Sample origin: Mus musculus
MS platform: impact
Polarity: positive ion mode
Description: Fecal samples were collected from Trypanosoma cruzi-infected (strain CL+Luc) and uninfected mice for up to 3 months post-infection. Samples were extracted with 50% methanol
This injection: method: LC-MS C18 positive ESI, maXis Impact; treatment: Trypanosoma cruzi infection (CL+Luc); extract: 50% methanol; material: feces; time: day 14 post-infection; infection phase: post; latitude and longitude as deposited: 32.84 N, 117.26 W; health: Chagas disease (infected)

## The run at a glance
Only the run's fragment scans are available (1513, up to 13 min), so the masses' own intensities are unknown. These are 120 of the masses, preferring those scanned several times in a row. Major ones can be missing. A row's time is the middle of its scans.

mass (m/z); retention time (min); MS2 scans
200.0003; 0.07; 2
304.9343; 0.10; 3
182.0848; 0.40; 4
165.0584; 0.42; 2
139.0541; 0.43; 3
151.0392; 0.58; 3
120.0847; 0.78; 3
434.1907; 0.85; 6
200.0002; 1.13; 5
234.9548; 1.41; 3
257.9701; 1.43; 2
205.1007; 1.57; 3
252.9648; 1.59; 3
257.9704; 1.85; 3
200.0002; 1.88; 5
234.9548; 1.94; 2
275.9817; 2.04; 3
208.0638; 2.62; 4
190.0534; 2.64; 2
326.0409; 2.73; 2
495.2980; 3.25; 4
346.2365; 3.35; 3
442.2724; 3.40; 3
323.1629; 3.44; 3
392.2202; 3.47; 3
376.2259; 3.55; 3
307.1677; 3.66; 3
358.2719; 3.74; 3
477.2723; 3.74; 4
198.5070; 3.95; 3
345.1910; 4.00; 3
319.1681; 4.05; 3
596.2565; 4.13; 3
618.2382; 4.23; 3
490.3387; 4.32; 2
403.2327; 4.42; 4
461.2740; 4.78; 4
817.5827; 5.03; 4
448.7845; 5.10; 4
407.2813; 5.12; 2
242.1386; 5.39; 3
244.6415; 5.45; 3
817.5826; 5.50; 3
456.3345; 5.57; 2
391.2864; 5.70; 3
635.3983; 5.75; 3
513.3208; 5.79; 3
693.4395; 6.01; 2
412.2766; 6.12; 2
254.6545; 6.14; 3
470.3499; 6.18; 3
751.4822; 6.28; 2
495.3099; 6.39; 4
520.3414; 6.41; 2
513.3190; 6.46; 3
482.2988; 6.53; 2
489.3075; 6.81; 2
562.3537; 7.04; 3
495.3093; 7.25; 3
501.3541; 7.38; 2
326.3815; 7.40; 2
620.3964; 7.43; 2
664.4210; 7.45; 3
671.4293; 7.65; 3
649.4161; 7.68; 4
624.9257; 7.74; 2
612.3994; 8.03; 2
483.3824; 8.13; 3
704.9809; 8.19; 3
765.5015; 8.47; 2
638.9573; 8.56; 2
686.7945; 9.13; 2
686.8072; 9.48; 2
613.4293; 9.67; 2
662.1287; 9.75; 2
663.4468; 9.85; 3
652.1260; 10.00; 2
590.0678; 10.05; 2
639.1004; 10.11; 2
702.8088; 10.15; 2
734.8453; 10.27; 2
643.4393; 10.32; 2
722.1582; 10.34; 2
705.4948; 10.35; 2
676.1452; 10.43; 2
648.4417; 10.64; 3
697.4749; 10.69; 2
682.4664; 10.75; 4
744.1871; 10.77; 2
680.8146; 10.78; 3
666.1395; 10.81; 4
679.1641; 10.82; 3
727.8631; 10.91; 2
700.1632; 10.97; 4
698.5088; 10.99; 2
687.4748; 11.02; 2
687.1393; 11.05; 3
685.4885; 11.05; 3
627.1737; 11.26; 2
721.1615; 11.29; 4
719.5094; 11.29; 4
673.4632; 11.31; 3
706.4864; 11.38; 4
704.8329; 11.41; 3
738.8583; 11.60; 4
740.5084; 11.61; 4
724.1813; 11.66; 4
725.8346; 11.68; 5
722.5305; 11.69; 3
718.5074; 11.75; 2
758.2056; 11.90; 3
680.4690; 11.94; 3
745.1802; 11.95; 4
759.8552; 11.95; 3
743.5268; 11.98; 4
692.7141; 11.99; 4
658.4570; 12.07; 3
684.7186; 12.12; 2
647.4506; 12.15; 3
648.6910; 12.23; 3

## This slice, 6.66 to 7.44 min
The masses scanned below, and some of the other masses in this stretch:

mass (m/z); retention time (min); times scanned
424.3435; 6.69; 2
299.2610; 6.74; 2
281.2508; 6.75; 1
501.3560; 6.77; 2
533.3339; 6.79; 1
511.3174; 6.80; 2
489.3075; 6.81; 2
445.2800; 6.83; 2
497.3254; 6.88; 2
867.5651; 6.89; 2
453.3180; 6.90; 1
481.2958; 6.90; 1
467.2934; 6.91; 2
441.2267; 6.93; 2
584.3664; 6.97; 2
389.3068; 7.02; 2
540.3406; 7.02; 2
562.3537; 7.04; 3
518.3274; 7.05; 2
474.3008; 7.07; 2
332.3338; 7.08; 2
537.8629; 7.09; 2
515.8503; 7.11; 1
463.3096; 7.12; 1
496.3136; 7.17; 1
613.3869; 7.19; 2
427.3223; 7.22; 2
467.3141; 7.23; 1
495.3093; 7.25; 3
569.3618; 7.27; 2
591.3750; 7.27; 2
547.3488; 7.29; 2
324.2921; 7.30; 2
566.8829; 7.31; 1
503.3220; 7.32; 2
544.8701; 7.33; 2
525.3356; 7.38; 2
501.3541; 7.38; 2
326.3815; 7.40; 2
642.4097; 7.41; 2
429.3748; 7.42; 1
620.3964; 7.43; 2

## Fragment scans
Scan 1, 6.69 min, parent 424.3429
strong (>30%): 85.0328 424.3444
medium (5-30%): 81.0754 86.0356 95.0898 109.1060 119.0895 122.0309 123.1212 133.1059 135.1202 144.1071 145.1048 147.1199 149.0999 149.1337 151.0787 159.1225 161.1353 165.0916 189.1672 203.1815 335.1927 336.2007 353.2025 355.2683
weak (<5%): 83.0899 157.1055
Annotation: Tentative composition C25H46NO4+. Some main peaks are unassigned, so the spectrum may be mixed.

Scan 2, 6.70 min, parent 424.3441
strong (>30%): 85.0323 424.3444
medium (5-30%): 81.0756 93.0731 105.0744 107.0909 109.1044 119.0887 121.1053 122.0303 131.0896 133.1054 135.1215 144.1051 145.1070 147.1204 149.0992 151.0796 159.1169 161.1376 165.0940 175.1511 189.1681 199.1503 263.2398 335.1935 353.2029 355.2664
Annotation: Tentative composition C25H46NO4+. A better scan would help confirm this. Some main peaks are unassigned, so the spectrum may be mixed.

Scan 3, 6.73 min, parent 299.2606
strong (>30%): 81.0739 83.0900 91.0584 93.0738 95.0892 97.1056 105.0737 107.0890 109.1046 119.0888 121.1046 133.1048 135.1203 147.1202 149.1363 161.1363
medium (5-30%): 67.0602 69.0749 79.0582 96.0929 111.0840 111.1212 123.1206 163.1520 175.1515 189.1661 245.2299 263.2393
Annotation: Ion formula C18H35O3+; adduct and structure open. A better scan would help confirm this. Some main peaks are unassigned, so the spectrum may be mixed.

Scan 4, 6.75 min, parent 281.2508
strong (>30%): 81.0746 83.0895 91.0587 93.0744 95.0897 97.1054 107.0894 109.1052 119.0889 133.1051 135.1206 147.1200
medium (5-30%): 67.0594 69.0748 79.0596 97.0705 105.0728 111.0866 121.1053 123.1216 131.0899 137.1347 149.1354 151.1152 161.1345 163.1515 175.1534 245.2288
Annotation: Ion formula C18H33O2+; adduct and structure open. Some main peaks are unassigned, so the spectrum may be mixed.

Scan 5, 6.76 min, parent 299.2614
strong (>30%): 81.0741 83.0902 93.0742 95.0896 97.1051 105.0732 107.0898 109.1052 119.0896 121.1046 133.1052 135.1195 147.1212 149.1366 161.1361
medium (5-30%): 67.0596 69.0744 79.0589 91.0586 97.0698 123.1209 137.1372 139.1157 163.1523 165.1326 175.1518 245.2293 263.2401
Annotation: Ion formula C18H35O3+; adduct and structure open. A better scan would help confirm this. Some main peaks are unassigned, so the spectrum may be mixed.

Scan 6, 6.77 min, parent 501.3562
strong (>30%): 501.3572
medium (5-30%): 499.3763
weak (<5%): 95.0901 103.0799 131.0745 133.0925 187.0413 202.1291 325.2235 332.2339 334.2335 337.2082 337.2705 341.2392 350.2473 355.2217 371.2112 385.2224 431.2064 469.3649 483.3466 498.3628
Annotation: Tentative composition C29H50NaO5+. Another ion of the same compound would help confirm this.

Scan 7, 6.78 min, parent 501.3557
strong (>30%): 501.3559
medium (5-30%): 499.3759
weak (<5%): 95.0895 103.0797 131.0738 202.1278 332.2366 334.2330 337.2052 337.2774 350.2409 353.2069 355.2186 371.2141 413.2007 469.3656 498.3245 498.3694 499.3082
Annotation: Tentative composition C29H50NaO5+. Another ion of the same compound would help confirm this.

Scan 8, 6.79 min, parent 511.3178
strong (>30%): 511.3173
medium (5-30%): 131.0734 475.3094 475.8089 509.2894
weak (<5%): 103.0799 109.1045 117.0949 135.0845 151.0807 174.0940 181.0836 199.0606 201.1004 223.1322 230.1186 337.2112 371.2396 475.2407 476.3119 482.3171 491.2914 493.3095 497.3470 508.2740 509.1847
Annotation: Tentative composition C26H49NaO6P+. Another ion of the same compound would help confirm this.

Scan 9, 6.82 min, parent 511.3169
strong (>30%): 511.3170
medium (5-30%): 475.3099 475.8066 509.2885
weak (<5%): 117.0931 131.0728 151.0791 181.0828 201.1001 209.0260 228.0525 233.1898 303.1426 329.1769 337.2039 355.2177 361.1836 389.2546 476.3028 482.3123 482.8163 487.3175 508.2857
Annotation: Tentative composition C26H49NaO6P+. Another ion of the same compound would help confirm this.

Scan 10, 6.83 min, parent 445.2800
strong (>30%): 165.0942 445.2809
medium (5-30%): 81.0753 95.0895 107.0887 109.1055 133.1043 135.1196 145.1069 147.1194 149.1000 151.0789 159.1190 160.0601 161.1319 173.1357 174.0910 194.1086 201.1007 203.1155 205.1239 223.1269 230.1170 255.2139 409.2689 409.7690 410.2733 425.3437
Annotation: No confident match or formula.

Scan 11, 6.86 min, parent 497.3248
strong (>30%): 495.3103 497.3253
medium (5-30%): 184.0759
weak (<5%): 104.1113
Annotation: Tentative composition C29H46NaO5+. A better scan would help confirm this.

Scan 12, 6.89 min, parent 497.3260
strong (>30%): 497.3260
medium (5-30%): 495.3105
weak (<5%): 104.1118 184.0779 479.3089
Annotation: Tentative composition C29H46NaO5+. A better scan would help confirm this.

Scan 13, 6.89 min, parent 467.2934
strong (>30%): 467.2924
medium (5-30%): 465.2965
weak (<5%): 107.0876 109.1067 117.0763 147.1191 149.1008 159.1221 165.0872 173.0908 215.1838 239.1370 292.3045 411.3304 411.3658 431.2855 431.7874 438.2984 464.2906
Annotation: No confident match or formula.

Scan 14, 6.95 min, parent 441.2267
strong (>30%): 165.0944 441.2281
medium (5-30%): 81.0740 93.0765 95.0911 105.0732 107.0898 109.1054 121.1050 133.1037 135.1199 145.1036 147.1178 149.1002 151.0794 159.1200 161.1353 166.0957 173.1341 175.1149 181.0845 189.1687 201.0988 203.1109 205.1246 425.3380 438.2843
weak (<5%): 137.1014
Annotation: Ion formula C24H34NaO6+; adduct and structure open. A better scan would help confirm this.

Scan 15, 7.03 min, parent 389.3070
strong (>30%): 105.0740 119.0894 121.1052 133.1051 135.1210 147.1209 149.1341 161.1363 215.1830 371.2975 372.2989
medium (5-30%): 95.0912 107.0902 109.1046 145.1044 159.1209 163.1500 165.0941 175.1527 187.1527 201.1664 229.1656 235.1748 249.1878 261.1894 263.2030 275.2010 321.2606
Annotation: Ion formula C25H41O3+; adduct and structure open. A better scan would help confirm this. Some main peaks are unassigned, so the spectrum may be mixed.

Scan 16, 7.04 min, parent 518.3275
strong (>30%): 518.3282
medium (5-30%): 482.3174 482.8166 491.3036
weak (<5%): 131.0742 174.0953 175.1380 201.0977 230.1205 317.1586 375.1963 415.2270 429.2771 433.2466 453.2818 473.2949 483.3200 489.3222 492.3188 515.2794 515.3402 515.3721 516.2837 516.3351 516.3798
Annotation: Tentative composition C26H49NO7P+. A better scan would help confirm this.

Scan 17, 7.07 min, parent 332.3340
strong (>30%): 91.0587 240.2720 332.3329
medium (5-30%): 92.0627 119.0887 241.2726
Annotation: Likely Benzyl-dimethyl-tetradecylammonium, CCCCCCCCCCCCCC[N+](C)(C)Cc1ccccc1 or a close isomer (C23H42N, [M]+). A better scan would help confirm this. (p = 0.88).
Fragment ions:
332.3329 C23H42N+ precursor
240.2720 C16H34N+ loss of C7H8

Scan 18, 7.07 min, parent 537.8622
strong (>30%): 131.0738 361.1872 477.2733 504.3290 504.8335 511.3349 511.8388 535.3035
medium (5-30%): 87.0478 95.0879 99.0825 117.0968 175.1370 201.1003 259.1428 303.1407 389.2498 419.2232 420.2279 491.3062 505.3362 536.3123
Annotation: Not annotated.

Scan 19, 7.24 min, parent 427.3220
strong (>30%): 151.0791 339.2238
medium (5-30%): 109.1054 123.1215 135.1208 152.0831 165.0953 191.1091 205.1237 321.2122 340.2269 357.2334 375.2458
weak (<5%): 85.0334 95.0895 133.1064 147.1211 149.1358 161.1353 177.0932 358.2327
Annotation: Tentative composition C28H43O3+. Some main peaks are unassigned, so the spectrum may be mixed.

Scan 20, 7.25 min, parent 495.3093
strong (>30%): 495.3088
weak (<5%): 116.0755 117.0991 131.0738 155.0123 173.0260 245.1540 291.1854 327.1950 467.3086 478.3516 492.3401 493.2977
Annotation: Ion formula C24H48O8P+; adduct and structure open. A better scan would help confirm this.

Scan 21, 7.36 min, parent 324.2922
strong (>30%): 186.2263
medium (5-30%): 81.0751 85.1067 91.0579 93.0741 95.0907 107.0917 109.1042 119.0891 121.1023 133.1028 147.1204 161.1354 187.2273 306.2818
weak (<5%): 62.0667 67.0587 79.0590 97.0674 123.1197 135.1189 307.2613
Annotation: Ion formula C20H38NO2+; adduct and structure open. Some main peaks are unassigned, so the spectrum may be mixed.

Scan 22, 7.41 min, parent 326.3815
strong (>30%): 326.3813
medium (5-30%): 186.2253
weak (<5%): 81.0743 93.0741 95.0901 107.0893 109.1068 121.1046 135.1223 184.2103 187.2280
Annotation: Tentative composition C22H48N+. A better scan would help confirm this.

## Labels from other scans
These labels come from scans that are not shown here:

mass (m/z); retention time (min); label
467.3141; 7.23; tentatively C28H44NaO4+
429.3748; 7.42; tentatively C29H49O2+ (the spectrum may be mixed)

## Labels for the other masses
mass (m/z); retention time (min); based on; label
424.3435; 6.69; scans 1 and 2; tentatively C25H46NO4+ (the spectrum may be mixed)
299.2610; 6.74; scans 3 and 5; probably C18H35O3+ (the spectrum may be mixed)
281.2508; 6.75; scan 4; probably C18H33O2+ (the spectrum may be mixed)
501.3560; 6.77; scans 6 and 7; tentatively C29H50NaO5+
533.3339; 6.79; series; likely a PEG-type polymer or detergent, in a series 44.026 Da apart in neutral mass
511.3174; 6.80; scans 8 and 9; tentatively C26H49NaO6P+, in a PEG-type series, so probably a contaminant
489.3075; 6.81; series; likely a PEG-type polymer or detergent, in a series 44.026 Da apart in neutral mass
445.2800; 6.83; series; likely a PEG-type polymer or detergent, in a series 44.026 Da apart in neutral mass
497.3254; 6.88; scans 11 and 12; tentatively C29H46NaO5+
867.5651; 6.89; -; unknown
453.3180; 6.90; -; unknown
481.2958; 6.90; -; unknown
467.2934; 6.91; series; likely a PEG-type polymer or detergent, in a series 44.026 Da apart in neutral mass
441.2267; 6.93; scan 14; probably C24H34NaO6+
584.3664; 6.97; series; likely a PEG-type polymer or detergent, in a series 44.026 Da apart in neutral mass
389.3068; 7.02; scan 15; probably C25H41O3+ (the spectrum may be mixed)
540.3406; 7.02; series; likely a PEG-type polymer or detergent, in a series 44.026 Da apart in neutral mass
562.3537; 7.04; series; likely a PEG-type polymer or detergent, in a series 44.026 Da apart in neutral mass
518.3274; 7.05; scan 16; tentatively C26H49NO7P+, in a PEG-type series, so probably a contaminant
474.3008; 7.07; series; likely a PEG-type polymer or detergent, in a series 44.026 Da apart in neutral mass
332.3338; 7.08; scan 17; likely Benzyl-dimethyl-tetradecylammonium or an isomer, C23H42N [M]+, usually a lab contaminant
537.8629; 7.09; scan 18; unknown
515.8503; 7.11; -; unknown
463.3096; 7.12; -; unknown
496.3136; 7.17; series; likely a PEG-type polymer or detergent, in a series 44.026 Da apart in neutral mass
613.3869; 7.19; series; likely a PEG-type polymer or detergent, in a series 44.026 Da apart in neutral mass
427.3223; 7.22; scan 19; tentatively C28H43O3+ (the spectrum may be mixed)
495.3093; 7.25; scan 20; probably C24H48O8P+
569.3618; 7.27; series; likely a PEG-type polymer or detergent, in a series 44.026 Da apart in neutral mass
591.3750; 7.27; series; likely a PEG-type polymer or detergent, in a series 44.026 Da apart in neutral mass
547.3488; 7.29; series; likely a PEG-type polymer or detergent, in a series 44.026 Da apart in neutral mass
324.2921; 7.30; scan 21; probably C20H38NO2+ (the spectrum may be mixed)
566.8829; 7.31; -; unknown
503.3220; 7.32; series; likely a PEG-type polymer or detergent, in a series 44.026 Da apart in neutral mass
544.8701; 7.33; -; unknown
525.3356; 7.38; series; likely a PEG-type polymer or detergent, in a series 44.026 Da apart in neutral mass
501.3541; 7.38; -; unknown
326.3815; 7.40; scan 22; tentatively C22H48N+
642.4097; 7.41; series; likely a PEG-type polymer or detergent, in a series 44.026 Da apart in neutral mass
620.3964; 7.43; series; likely a PEG-type polymer or detergent, in a series 44.026 Da apart in neutral mass